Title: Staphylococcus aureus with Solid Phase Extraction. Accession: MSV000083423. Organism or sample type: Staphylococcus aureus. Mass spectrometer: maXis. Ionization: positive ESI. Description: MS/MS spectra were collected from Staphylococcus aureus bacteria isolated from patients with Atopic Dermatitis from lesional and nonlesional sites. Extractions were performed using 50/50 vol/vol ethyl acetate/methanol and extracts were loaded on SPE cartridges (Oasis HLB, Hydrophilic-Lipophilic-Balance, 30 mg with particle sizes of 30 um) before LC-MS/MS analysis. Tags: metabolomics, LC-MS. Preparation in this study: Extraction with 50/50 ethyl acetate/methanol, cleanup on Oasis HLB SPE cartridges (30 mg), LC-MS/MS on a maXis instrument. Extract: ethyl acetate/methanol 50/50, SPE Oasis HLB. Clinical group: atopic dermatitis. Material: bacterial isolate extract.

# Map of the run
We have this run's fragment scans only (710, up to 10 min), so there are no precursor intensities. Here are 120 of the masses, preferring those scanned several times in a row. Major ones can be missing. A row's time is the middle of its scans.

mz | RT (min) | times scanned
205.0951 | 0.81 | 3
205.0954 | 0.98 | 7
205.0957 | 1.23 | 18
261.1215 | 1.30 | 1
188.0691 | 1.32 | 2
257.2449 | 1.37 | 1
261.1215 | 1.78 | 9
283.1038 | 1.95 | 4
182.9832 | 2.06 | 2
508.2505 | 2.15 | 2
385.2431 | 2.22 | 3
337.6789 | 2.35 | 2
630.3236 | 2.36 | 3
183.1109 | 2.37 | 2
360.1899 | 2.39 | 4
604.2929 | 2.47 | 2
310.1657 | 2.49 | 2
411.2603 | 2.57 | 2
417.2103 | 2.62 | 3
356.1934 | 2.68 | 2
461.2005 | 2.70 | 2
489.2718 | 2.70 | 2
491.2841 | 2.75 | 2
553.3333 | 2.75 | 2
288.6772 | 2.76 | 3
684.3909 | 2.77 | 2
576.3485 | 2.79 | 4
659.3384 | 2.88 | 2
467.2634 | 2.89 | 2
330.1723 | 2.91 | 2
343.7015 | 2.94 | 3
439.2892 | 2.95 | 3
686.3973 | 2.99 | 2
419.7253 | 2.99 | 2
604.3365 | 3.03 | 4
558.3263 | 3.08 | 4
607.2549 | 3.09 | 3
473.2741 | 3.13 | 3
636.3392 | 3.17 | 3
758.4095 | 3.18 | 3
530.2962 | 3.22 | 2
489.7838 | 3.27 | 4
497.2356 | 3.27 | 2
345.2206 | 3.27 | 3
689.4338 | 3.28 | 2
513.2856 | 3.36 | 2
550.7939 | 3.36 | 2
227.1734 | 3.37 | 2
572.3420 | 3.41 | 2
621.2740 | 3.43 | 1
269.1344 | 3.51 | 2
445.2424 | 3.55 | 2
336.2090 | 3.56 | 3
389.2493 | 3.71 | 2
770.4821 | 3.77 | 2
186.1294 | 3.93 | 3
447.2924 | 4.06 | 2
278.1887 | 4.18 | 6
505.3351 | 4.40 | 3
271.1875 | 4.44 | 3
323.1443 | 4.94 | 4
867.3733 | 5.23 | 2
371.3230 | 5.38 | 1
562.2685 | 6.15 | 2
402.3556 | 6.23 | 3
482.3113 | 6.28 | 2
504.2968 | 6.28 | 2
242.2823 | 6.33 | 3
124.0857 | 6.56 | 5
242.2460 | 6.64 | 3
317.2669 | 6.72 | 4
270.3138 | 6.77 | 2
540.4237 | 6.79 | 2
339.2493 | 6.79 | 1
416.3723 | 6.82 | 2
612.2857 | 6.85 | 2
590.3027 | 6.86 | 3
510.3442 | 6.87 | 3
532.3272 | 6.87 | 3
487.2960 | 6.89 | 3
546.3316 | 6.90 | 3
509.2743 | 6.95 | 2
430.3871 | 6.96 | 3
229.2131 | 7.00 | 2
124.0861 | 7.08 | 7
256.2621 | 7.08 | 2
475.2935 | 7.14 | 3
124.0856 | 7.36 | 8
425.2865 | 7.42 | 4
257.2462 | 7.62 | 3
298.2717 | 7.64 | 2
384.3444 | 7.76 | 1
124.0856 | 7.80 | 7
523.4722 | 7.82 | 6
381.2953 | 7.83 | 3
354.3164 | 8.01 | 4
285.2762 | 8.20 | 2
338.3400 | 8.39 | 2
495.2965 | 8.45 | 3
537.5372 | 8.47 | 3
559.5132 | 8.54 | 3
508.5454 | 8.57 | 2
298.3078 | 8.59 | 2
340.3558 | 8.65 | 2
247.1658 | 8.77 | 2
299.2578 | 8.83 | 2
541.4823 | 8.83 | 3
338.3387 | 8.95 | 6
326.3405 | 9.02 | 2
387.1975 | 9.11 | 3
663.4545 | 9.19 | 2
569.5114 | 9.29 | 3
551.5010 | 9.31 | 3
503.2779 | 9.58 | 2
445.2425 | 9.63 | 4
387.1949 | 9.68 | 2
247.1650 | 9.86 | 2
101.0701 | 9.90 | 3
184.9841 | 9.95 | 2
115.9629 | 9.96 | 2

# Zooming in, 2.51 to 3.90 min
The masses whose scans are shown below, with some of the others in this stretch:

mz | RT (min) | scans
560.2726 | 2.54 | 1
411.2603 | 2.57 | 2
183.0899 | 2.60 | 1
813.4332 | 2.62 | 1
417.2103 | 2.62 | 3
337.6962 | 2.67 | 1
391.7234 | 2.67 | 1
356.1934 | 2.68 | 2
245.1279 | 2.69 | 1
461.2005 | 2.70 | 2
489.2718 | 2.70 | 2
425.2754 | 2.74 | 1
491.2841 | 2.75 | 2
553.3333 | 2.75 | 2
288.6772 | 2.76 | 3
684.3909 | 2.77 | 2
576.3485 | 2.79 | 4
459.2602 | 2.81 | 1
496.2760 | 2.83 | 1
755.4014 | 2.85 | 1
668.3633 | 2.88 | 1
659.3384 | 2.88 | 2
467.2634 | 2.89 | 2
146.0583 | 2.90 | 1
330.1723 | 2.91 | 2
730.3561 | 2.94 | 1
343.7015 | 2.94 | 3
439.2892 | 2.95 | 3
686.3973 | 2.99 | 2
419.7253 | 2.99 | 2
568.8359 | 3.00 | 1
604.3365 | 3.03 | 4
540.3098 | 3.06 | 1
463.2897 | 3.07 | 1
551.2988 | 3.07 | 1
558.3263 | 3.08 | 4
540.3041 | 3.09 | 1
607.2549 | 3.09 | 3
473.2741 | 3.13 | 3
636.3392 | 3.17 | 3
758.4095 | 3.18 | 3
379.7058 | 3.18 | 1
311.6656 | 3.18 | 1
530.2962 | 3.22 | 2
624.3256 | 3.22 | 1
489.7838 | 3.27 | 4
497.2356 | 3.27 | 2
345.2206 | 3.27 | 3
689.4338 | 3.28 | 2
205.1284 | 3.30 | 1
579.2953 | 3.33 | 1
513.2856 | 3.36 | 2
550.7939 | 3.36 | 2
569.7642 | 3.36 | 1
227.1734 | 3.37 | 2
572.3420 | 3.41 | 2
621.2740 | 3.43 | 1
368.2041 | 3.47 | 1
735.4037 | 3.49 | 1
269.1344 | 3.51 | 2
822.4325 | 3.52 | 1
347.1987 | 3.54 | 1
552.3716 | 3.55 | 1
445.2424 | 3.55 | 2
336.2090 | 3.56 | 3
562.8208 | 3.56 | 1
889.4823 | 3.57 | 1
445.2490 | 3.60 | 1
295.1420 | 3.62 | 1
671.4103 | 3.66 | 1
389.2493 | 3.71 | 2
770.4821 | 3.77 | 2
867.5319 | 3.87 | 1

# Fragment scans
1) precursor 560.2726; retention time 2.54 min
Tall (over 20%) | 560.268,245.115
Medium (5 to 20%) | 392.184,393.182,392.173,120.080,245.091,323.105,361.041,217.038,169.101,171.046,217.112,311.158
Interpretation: [M+H]+ of C27H37N5O8; a weak lead is CC(N)C(=O)N1CCCC1C(=O)NC(Cc1ccccc1)C(=O)N1CCCC1C(=O)NC(CCC(=O)O)C(=O)O or something close to it. A better scan would help confirm this. (p = 0.70).
Peak assignments:
  m/z 120.080 C8H10N+
  m/z 169.101 C13H13+
  m/z 245.091 C13H13N2O3+
  m/z 361.041 C14H9N4O8+
  m/z 560.268 C27H38N5O8+ precursor

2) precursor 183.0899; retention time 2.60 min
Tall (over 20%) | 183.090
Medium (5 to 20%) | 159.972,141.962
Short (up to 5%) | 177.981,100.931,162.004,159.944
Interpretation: Reads as inorganic or metal-containing ion. A better scan would help confirm this. (p = 0.77)

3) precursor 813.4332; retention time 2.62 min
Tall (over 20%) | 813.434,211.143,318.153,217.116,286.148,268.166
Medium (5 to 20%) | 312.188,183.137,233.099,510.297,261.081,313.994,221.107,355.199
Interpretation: Ion C36H61N8O13+, likely [M+H]+ of C36H60N8O13; structure open. A better scan would help confirm this. (p = 0.75).
Peak assignments:
  m/z 221.107 C15H13N2+
  m/z 813.434 C36H61N8O13+ precursor

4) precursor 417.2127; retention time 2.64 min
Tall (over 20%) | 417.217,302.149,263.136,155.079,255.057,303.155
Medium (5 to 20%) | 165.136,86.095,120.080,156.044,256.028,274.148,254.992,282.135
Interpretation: Ion C21H29N4O5+, likely [M+H]+ of C21H28N4O5; structure open. (p = 0.93). Likely class: Polypeptides. A better scan would help confirm this.
Peak assignments:
  m/z 86.095 C5H12N+
  m/z 120.080 C8H10N+
  m/z 155.079 C7H11N2O2+
  m/z 156.044 C10H6NO+
  m/z 165.136 C5H17N4O2+
  m/z 302.149 C16H20N3O3+
  m/z 303.155 C18H23O4+
  m/z 417.217 C21H29N4O5+ precursor
Structure candidates for C21H28N4O5 [M+H]+, most likely first:
  NCC(=O)N1CCCC1C(=O)NC(Cc1ccccc1)C(=O)N1CCCC1C(=O)O (in silico), p=0.14
  other, p=0.86

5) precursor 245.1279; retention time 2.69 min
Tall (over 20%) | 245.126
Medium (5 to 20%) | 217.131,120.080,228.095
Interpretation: [M+H]+ of C14H16N2O2; a weak lead is cyclo(L-Phe-D-Pro), O=C1NC(Cc2ccccc2)C(=O)N2CCCC12 or something close to it. (p = 0.53).
Peak assignments:
  m/z 120.080 C8H10N+
  m/z 217.131 C13H17N2O+ loss of CO
  m/z 245.126 C14H17N2O2+ precursor
Structure candidates for C14H16N2O2 [M+H]+, most likely first:
  cyclo(L-Phe-D-Pro), O=C1NC(Cc2ccccc2)C(=O)N2CCCC12, p=0.48
  CC1C(=O)N2CCCC2C(=O)N1c1ccccc1, p=0.05
  other, p=0.47

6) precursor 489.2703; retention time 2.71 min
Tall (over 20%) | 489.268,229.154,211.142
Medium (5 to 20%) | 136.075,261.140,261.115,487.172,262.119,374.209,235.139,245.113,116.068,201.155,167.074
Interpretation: [M+H]+ of C25H36N4O6; a weak lead is CC(C)CC(N)C(=O)N1CCCC1C(=O)NC(Cc1ccc(O)cc1)C(=O)N1CCCC1C(=O)O or something close to it. (p = 0.52). Likely class: Polypeptides. A better scan would help confirm this.
Peak assignments:
  m/z 136.075 C8H10NO+
  m/z 229.154 C11H21N2O3+
  m/z 235.139 C8H19N4O4+
  m/z 245.113 C10H17N2O5+
  m/z 261.115 C16H13N4+
  m/z 261.140 C18H17N2+
  m/z 489.268 C25H37N4O6+ precursor
Structure candidates for C25H36N4O6 [M+H]+, most likely first:
  CC(C)CC(N)C(=O)N1CCCC1C(=O)NC(Cc1ccc(O)cc1)C(=O)N1CCCC1C(=O)O, p=0.30
  CCC(C)C(N)C(=O)N1CCCC1C(=O)NC(Cc1ccc(O)cc1)C(=O)N1CCCC1C(=O)O (in silico), p=0.05
  other, p=0.65

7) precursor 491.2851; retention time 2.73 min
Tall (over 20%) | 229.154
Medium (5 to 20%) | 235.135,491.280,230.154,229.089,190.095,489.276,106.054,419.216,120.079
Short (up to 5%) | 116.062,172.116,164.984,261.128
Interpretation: Ion C25H39N4O6+, likely [M+H]+ of C25H38N4O6; structure open. A better scan would help confirm this. (p = 0.92).
Peak assignments:
  m/z 120.079 C8H10N+
  m/z 229.154 C11H21N2O3+
  m/z 230.154 C15H20NO+
  m/z 419.216 C22H31N2O6+ loss of C3H8N2
  m/z 491.280 C25H39N4O6+ precursor
Structure candidates for C25H38N4O6 [M+H]+, most likely first:
  tyrosyl-l-valyl-l-prolyl-l-leucine, CC(C)CC(NC(=O)C1CCCN1C(=O)C(NC(=O)C(N)Cc1ccc(O)cc1)C(C)C)C(=O)O, p=0.25
  CCC(C)C(NC(=O)C1CCCN1C(=O)C(NC(=O)C(N)Cc1ccc(O)cc1)C(C)C)C(=O)O (in silico), p=0.06
  other, p=0.69

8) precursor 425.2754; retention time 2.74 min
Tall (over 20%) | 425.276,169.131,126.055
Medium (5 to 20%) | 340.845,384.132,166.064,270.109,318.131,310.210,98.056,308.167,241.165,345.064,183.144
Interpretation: Ion C21H37N4O5+, likely [M+H]+ of C21H36N4O5; structure open. A better scan would help confirm this. (p = 0.89).
Peak assignments:
  m/z 126.055 C6H8NO2+
  m/z 166.064 C12H8N+
  m/z 169.131 C9H17N2O+
  m/z 241.165 C11H21N4O2+
  m/z 270.109 C11H16N3O5+
  m/z 310.210 C16H28N3O3+
  m/z 425.276 C21H37N4O5+ precursor
Structure candidates for C21H36N4O5 [M+H]+, most likely first:
  CC(C)CC(N)C(=O)N1CCCC1C(=O)NC(C(=O)N1CCCC1C(=O)O)C(C)C (in silico), p=0.12
  CCC(C)C(N)C(=O)N1CCCC1C(=O)NC(C(=O)N1CCCC1C(=O)O)C(C)C (in silico), p=0.03
  other, p=0.85

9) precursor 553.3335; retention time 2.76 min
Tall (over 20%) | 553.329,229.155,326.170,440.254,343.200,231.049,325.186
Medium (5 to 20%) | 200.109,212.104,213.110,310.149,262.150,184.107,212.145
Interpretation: Ion C26H45N6O7+, likely [M+H]+ of C26H44N6O7; structure open. (p = 0.90). Likely class: Peptidomimetics. A better scan would help confirm this.
Peak assignments:
  m/z 184.107 C8H14N3O2+
  m/z 212.145 C15H18N+
  m/z 229.155 C11H21N2O3+
  m/z 262.150 C9H20N5O4+
  m/z 310.149 C13H20N5O4+
  m/z 325.186 C15H25N4O4+
  m/z 326.170 C15H24N3O5+
  m/z 553.329 C26H45N6O7+ precursor

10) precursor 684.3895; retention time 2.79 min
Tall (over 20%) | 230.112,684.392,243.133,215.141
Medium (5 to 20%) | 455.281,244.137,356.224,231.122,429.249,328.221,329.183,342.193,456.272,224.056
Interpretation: Ion C31H54N7O10+, likely [M+H]+ of C31H53N7O10; structure open. (p = 0.90) Likely class: Carboxylic acids and derivatives.

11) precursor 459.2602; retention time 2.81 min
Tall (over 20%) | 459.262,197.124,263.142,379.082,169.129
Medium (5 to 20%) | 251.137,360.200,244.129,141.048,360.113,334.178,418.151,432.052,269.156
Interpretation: Ion C24H35N4O5+, likely [M+H]+ of C24H34N4O5; structure open. (p = 0.91). Likely class: Polypeptides. A better scan would help confirm this.
Peak assignments:
  m/z 141.048 C2H9N2O5+
  m/z 197.124 C5H17N4O4+
  m/z 244.129 C10H18N3O4+
  m/z 263.142 C19H19O+
  m/z 459.262 C24H35N4O5+ precursor
Structure candidates for C24H34N4O5 [M+H]+, most likely first:
  CC(C)C(N)C(=O)N1CCCC1C(=O)N1CCCC1C(=O)NC(Cc1ccccc1)C(=O)O (in silico), p=0.21
  other, p=0.79

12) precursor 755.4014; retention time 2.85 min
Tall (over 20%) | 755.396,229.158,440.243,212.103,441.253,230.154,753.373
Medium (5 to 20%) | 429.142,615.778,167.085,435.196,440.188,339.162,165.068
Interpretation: Formula: undetermined. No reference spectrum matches.

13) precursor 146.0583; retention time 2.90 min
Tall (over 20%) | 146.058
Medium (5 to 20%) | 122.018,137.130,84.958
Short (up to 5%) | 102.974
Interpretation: Ion formula probably C9H8NO+. A better scan would help confirm this.

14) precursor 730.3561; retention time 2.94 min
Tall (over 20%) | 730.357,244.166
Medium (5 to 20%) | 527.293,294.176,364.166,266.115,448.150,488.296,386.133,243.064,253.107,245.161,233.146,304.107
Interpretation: Ion C35H52N7O8S+, likely [M+H]+ of C35H51N7O8S; structure open. A better scan would help confirm this. (p = 0.89).
Peak assignments:
  m/z 233.146 C10H21N2O4+
  m/z 245.161 C10H21N4O3+
  m/z 730.357 C35H52N7O8S+ precursor
Structure candidates for C35H51N7O8S [M+H]+, most likely first:
  CSCCC(NC(=O)C1CCC(=O)N1)C(=O)N1CCCC1C(=O)NC(Cc1ccccc1)C(=O)N1CCCC1C(=O)NC(CCCCN)C(=O)O (in silico), p=0.18
  other, p=0.82

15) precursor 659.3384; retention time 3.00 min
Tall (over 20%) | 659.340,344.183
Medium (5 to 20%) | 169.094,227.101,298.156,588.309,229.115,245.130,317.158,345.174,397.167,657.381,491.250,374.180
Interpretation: Ion C32H47N6O9+, likely [M+H]+ of C32H46N6O9; structure open. (p = 0.90). Likely class: Carboxylic acids and derivatives. A better scan would help confirm this.
Peak assignments:
  m/z 229.115 C5H17N4O6+
  m/z 245.130 C19H17+
  m/z 659.340 C32H47N6O9+ precursor
Structure candidates for C32H46N6O9 [M+H]+, most likely first:
  CC(N)C(=O)N1CCCC1C(=O)NC(Cc1ccccc1)C(=O)N1CCCC1C(=O)NC(CCC(=O)O)C(=O)NC(C(=O)O)C(C)C (in silico), p=0.21
  other, p=0.79

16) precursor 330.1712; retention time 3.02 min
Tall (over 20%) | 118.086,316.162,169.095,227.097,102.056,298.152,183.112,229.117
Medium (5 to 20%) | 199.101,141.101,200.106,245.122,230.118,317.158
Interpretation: Ion formula probably C16H28NO4S+.

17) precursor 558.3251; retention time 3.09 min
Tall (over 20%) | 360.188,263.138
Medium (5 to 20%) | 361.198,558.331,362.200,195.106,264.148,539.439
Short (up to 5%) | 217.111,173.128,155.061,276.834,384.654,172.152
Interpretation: Ion formula probably C29H44N5O6+. (p = 0.60).
Peak assignments:
  m/z 155.061 C10H7N2+
  m/z 173.128 C8H17N2O2+
  m/z 195.106 C5H15N4O4+
  m/z 263.138 C14H19N2O3+
  m/z 264.148 C17H18N3+
  m/z 361.198 C21H29O5+
  m/z 362.200 C14H28N5O6+
  m/z 558.331 C29H44N5O6+ precursor

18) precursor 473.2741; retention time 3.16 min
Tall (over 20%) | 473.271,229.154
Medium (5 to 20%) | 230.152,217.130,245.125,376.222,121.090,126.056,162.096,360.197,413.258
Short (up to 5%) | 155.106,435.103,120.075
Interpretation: Ion C25H37N4O5+, likely [M+H]+ of C25H36N4O5; structure open. (p = 0.92). Likely class: Polypeptides. A better scan would help confirm this.
Peak assignments:
  m/z 120.075 C3H10N3O2+
  m/z 155.106 C9H15O2+
  m/z 229.154 C11H21N2O3+
  m/z 230.152 C15H20NO+
  m/z 360.197 C24H26NO2+
  m/z 376.222 C20H30N3O4+ loss of C5H7NO
  m/z 473.271 C25H37N4O5+ precursor
Structure candidates for C25H36N4O5 [M+H]+, most likely first:
  CCC(C)C(NC(=O)C1CCCN1C(=O)C(Cc1ccccc1)NC(=O)C1CCCN1)C(=O)O (in silico), p=0.17
  CC(C)CC(NC(=O)C1CCCN1C(=O)C(Cc1ccccc1)NC(=O)C1CCCN1)C(=O)O (in silico), p=0.03
  other, p=0.80

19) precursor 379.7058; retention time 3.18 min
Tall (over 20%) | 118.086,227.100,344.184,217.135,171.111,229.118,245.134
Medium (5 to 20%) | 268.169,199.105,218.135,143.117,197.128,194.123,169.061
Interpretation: By mass alone: 118.086 C5H12NO2+. Formula: undetermined. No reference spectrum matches.

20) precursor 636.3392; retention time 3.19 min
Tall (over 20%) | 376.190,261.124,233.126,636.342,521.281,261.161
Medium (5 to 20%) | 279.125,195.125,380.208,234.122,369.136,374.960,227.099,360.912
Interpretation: Ion C34H46N5O7+, likely [M+H]+ of C34H45N5O7; structure open. A better scan would help confirm this. (p = 0.89).
Peak assignments:
  m/z 227.099 C5H15N4O6+
  m/z 233.126 C13H17N2O2+
  m/z 234.122 C12H16N3O2+
  m/z 636.342 C34H46N5O7+ precursor

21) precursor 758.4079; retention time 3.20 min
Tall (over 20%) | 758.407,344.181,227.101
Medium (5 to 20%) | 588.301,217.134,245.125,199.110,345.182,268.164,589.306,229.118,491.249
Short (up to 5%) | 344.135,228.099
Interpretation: Ion C37H56N7O10+, likely [M+H]+ of C37H55N7O10; structure open. (p = 0.86). Likely class: Carboxylic acids and derivatives.
Peak assignments:
  m/z 199.110 C14H15O+
  m/z 217.134 C13H17N2O+
  m/z 268.164 C13H22N3O3+
  m/z 589.306 C31H45N2O9+
  m/z 758.407 C37H56N7O10+ precursor
Structure candidates for C37H55N7O10 [M+H]+, most likely first:
  CC(NC(=O)C(N)C(C)C)C(=O)N1CCCC1C(=O)NC(Cc1ccccc1)C(=O)N1CCCC1C(=O)NC(CCC(=O)O)C(=O)NC(C(=O)O)C(C)C (in silico), p=0.22
  other, p=0.78

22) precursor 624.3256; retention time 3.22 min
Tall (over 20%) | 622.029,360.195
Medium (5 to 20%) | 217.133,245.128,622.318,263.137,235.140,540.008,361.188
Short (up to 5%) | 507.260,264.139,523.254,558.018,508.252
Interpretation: Ion formula probably C28H50NO14+. The call may need more than this one scan. Much of the strong signal is not assigned to this ion.

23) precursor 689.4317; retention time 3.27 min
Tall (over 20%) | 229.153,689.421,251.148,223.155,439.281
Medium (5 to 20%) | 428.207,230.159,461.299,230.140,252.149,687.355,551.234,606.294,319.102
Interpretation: Ion C34H57N8O7+, likely [M+H]+ of C34H56N8O7; structure open. A better scan would help confirm this. (p = 0.88).
Structure candidates for C34H56N8O7 [M+H]+, most likely first:
  CC(C)CC(NC(=O)C1CCCN1C(=O)C(CC(C)C)NC(=O)C1CCCN1C(=O)C(CC(C)C)NC(=O)C(N)Cc1cnc[nH]1)C(=O)O, p=0.22
  other, p=0.78

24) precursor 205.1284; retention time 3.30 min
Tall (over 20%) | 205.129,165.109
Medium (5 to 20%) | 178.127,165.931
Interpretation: Ion formula probably C10H18N2NaO+. A better scan would help confirm this.

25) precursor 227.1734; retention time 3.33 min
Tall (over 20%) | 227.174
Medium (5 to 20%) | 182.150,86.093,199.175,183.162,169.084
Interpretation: Ion formula probably C12H23N2O2+. A better scan would help confirm this.

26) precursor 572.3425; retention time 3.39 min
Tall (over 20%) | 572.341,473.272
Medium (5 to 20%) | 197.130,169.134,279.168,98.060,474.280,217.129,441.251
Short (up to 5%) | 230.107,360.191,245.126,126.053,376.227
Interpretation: Ion formula probably C30H46N5O6+. (p = 0.58).
Peak assignments:
  m/z 98.060 C5H8NO+
  m/z 169.134 C9H17N2O+
  m/z 217.129 C8H17N4O3+
  m/z 360.191 C19H26N3O4+
  m/z 376.227 C25H30NO2+
  m/z 473.272 C25H37N4O5+ loss of C5H9NO
  m/z 572.341 C30H46N5O6+ precursor
Structure candidates for C30H45N5O6 [M+H]+, most likely first:
  CC(C)CC(NC(=O)C(Cc1ccccc1)NC(=O)C1CCCN1C(=O)C1CCCN1C(=O)C(N)C(C)C)C(=O)O, p=0.33
  other, p=0.67

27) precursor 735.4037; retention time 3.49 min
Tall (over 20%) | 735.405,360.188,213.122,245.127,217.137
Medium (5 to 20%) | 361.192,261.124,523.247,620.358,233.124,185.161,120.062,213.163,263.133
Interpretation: [M+H]+ of C39H54N6O8; a weak lead is CC(C)CC(N)C(=O)NC(C(=O)NC(Cc1ccc(O)cc1)C(=O)N1CCCC1C(=O)NC(Cc1ccccc1)C(=O)N1CCCC1C(=O)O)C(C)C or something close to it. (p = 0.51). Likely class: Polypeptides. A better scan would help confirm this.
Peak assignments:
  m/z 213.122 C10H17N2O3+
  m/z 213.163 C16H21+
  m/z 233.124 C8H17N4O4+
  m/z 245.127 C14H17N2O2+
  m/z 263.133 C9H19N4O5+
  m/z 735.405 C39H55N6O8+ precursor
Structure candidates for C39H54N6O8 [M+H]+, most likely first:
  CC(C)CC(N)C(=O)NC(C(=O)NC(Cc1ccc(O)cc1)C(=O)N1CCCC1C(=O)NC(Cc1ccccc1)C(=O)N1CCCC1C(=O)O)C(C)C, p=0.31
  other, p=0.69

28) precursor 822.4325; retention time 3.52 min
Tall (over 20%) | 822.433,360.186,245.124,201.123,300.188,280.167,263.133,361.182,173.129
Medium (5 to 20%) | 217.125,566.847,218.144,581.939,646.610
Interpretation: Ion C42H60N7O10+, likely [M+H]+ of C42H59N7O10; structure open. A better scan would help confirm this. (p = 0.81).
Peak assignments:
  m/z 173.129 C8H17N2O2+
  m/z 201.123 C9H17N2O3+
  m/z 245.124 C9H17N4O4+
  m/z 263.133 C9H19N4O5+
  m/z 822.433 C42H60N7O10+ precursor

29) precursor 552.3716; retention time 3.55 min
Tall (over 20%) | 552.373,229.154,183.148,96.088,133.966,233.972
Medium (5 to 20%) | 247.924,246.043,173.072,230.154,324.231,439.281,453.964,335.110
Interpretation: Ion formula probably C28H50N5O6+. A better scan would help confirm this.

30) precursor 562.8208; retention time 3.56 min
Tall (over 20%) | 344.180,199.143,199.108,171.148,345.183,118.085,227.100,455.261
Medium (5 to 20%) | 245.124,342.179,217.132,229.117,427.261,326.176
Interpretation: By mass alone: 118.085 C5H12NO2+. Formula: undetermined. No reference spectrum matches.

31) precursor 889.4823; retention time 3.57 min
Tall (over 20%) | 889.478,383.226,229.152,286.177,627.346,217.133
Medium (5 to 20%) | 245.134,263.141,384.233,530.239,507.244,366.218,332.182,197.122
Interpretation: [M+H]+ of C46H64N8O10; a weak lead is CCC(C)C(NC(=O)C1CCCN1C(=O)CNC(=O)C1CCCN1C(=O)C(Cc1ccccc1)NC(=O)C1CCCN1C(=O)C(Cc1ccc(O)cc1)NC(=O)C(N)C(C)C)C(=O)O or something close to it. (p = 0.51). Likely class: Carboxylic acids and derivatives. A better scan would help confirm this.
Peak assignments:
  m/z 217.133 C13H17N2O+
  m/z 263.141 C19H19O+
  m/z 889.478 C46H65N8O10+ precursor
Structure candidates for C46H64N8O10 [M+H]+, most likely first:
  CCC(C)C(NC(=O)C1CCCN1C(=O)CNC(=O)C1CCCN1C(=O)C(Cc1ccccc1)NC(=O)C1CCCN1C(=O)C(Cc1ccc(O)cc1)NC(=O)C(N)C(C)C)C(=O)O, p=0.34
  other, p=0.66

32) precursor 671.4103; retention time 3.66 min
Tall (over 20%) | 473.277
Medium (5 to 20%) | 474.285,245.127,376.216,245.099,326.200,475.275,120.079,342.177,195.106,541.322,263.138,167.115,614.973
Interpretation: Ion C35H55N6O7+, likely [M+H]+ of C35H54N6O7; structure open. A better scan would help confirm this. (p = 0.74).
Peak assignments:
  m/z 120.079 C8H10N+
  m/z 167.115 C4H15N4O3+
  m/z 245.127 C14H17N2O2+
  m/z 263.138 C14H19N2O3+
  m/z 376.216 C15H30N5O6+
  m/z 473.277 C25H37N4O5+
  m/z 474.285 C27H40NO6+
  m/z 475.275 C26H39N2O6+
Structure candidates for C35H54N6O7 [M+H]+, most likely first:
  CC(C)CC(NC(=O)C(Cc1ccccc1)NC(=O)C1CCCN1C(=O)C1CCCN1C(=O)C(NC(=O)C(N)C(C)C)C(C)C)C(=O)O, p=0.41
  CCC(C)C(NC(=O)C(Cc1ccccc1)NC(=O)C1CCCN1C(=O)C1CCCN1C(=O)C(NC(=O)C(N)C(C)C)C(C)C)C(=O)O (in silico), p=0.04
  other, p=0.55

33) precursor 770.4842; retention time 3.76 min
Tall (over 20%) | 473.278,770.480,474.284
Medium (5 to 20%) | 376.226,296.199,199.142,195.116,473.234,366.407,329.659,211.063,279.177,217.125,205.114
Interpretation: Ion C40H64N7O8+, likely [M+H]+ of C40H63N7O8; structure open. (p = 0.85). Likely class: Polypeptides. A better scan would help confirm this.
Peak assignments:
  m/z 195.116 C15H15+
  m/z 366.407 C25H52N+
  m/z 770.480 C40H64N7O8+ precursor
Structure candidates for C40H63N7O8 [M+H]+, most likely first:
  CC(C)CC(NC(=O)C(Cc1ccccc1)NC(=O)C1CCCN1C(=O)C1CCCN1C(=O)C(NC(=O)C(NC(=O)C(N)C(C)C)C(C)C)C(C)C)C(=O)O (in silico), p=0.13
  other, p=0.87

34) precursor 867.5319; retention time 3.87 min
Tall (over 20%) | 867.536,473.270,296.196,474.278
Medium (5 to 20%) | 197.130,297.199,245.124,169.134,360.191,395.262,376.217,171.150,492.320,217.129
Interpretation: Ion C45H71N8O9+, likely [M+H]+ of C45H70N8O9; structure open. A better scan would help confirm this. (p = 0.75).
Peak assignments:
  m/z 169.134 C9H17N2O+
  m/z 171.150 C9H19N2O+
  m/z 197.130 C15H17+
  m/z 217.129 C8H17N4O3+
  m/z 296.196 C15H26N3O3+
  m/z 867.536 C45H71N8O9+ precursor

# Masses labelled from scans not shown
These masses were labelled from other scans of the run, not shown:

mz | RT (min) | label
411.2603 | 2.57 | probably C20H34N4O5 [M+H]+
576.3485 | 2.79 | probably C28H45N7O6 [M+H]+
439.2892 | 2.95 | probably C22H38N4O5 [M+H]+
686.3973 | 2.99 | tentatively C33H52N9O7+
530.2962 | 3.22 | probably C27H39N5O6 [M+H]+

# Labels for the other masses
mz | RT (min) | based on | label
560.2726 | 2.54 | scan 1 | tentatively CC(N)C(=O)N1CCCC1C(=O)NC(Cc1ccccc1)C(=O)N1CCCC1C(=O)NC(CCC(=O)O)C(=O)O or an isomer, C27H37N5O8 [M+H]+
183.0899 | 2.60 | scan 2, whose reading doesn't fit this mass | unknown
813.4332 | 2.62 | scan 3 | probably C36H60N8O13 [M+H]+
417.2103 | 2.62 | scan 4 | probably C21H28N4O5 [M+H]+
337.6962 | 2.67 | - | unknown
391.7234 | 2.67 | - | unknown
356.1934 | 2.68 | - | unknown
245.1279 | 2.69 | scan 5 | tentatively cyclo(L-Phe-D-Pro) or an isomer, C14H16N2O2 [M+H]+
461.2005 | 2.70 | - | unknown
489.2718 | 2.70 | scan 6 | tentatively CC(C)CC(N)C(=O)N1CCCC1C(=O)NC(Cc1ccc(O)cc1)C(=O)N1CCCC1C(=O)O or an isomer, C25H36N4O6 [M+H]+
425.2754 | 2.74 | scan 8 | probably C21H36N4O5 [M+H]+
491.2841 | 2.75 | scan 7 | probably C25H38N4O6 [M+H]+
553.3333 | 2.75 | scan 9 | probably C26H44N6O7 [M+H]+
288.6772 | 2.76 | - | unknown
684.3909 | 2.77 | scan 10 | probably C31H53N7O10 [M+H]+
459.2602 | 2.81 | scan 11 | probably C24H34N4O5 [M+H]+
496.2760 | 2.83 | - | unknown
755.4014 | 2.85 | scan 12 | unknown
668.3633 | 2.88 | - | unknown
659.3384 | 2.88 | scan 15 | probably C32H46N6O9 [M+H]+
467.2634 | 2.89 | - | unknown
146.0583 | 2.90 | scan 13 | tentatively C9H8NO+
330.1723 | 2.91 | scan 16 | tentatively C16H28NO4S+
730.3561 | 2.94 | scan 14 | probably C35H51N7O8S [M+H]+
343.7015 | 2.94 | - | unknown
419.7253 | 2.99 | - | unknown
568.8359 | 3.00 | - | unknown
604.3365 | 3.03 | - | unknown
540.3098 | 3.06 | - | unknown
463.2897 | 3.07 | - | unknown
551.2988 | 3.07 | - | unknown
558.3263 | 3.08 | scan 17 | tentatively C29H44N5O6+
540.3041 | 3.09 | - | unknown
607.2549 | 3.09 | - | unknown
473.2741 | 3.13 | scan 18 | probably C25H36N4O5 [M+H]+
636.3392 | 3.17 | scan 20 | probably C34H45N5O7 [M+H]+
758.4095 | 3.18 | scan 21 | probably C37H55N7O10 [M+H]+
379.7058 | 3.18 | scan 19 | unknown
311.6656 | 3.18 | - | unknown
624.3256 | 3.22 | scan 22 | tentatively C28H50NO14+ (the spectrum may be mixed)
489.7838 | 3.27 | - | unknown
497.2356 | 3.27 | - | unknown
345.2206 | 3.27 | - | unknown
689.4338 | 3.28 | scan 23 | probably C34H56N8O7 [M+H]+
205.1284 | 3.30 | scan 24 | tentatively C10H18N2NaO+
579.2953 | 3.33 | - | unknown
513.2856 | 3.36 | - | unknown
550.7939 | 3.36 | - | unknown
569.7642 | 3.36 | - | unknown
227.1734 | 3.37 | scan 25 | tentatively C12H23N2O2+
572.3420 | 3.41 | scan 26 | tentatively C30H46N5O6+
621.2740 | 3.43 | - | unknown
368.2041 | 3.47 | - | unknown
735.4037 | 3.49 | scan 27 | tentatively CC(C)CC(N)C(=O)NC(C(=O)NC(Cc1ccc(O)cc1)C(=O)N1CCCC1C(=O)NC(Cc1ccccc1)C(=O)N1CCCC1C(=O)O)C(C)C or an isomer, C39H54N6O8 [M+H]+
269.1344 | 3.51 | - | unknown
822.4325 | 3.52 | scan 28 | probably C42H59N7O10 [M+H]+
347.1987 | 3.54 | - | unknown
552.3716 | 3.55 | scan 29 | tentatively C28H50N5O6+
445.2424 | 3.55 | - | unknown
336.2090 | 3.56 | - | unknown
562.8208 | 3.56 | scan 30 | unknown
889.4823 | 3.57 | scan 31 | tentatively CCC(C)C(NC(=O)C1CCCN1C(=O)CNC(=O)C1CCCN1C(=O)C(Cc1ccccc1)NC(=O)C1CCCN1C(=O)C(Cc1ccc(O)cc1)NC(=O)C(N)C(C)C)C(=O)O or an isomer, C46H64N8O10 [M+H]+
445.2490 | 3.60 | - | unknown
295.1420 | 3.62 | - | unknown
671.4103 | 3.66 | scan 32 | probably C35H54N6O7 [M+H]+
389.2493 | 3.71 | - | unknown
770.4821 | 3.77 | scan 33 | probably C40H63N7O8 [M+H]+
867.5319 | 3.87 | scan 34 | probably C45H70N8O9 [M+H]+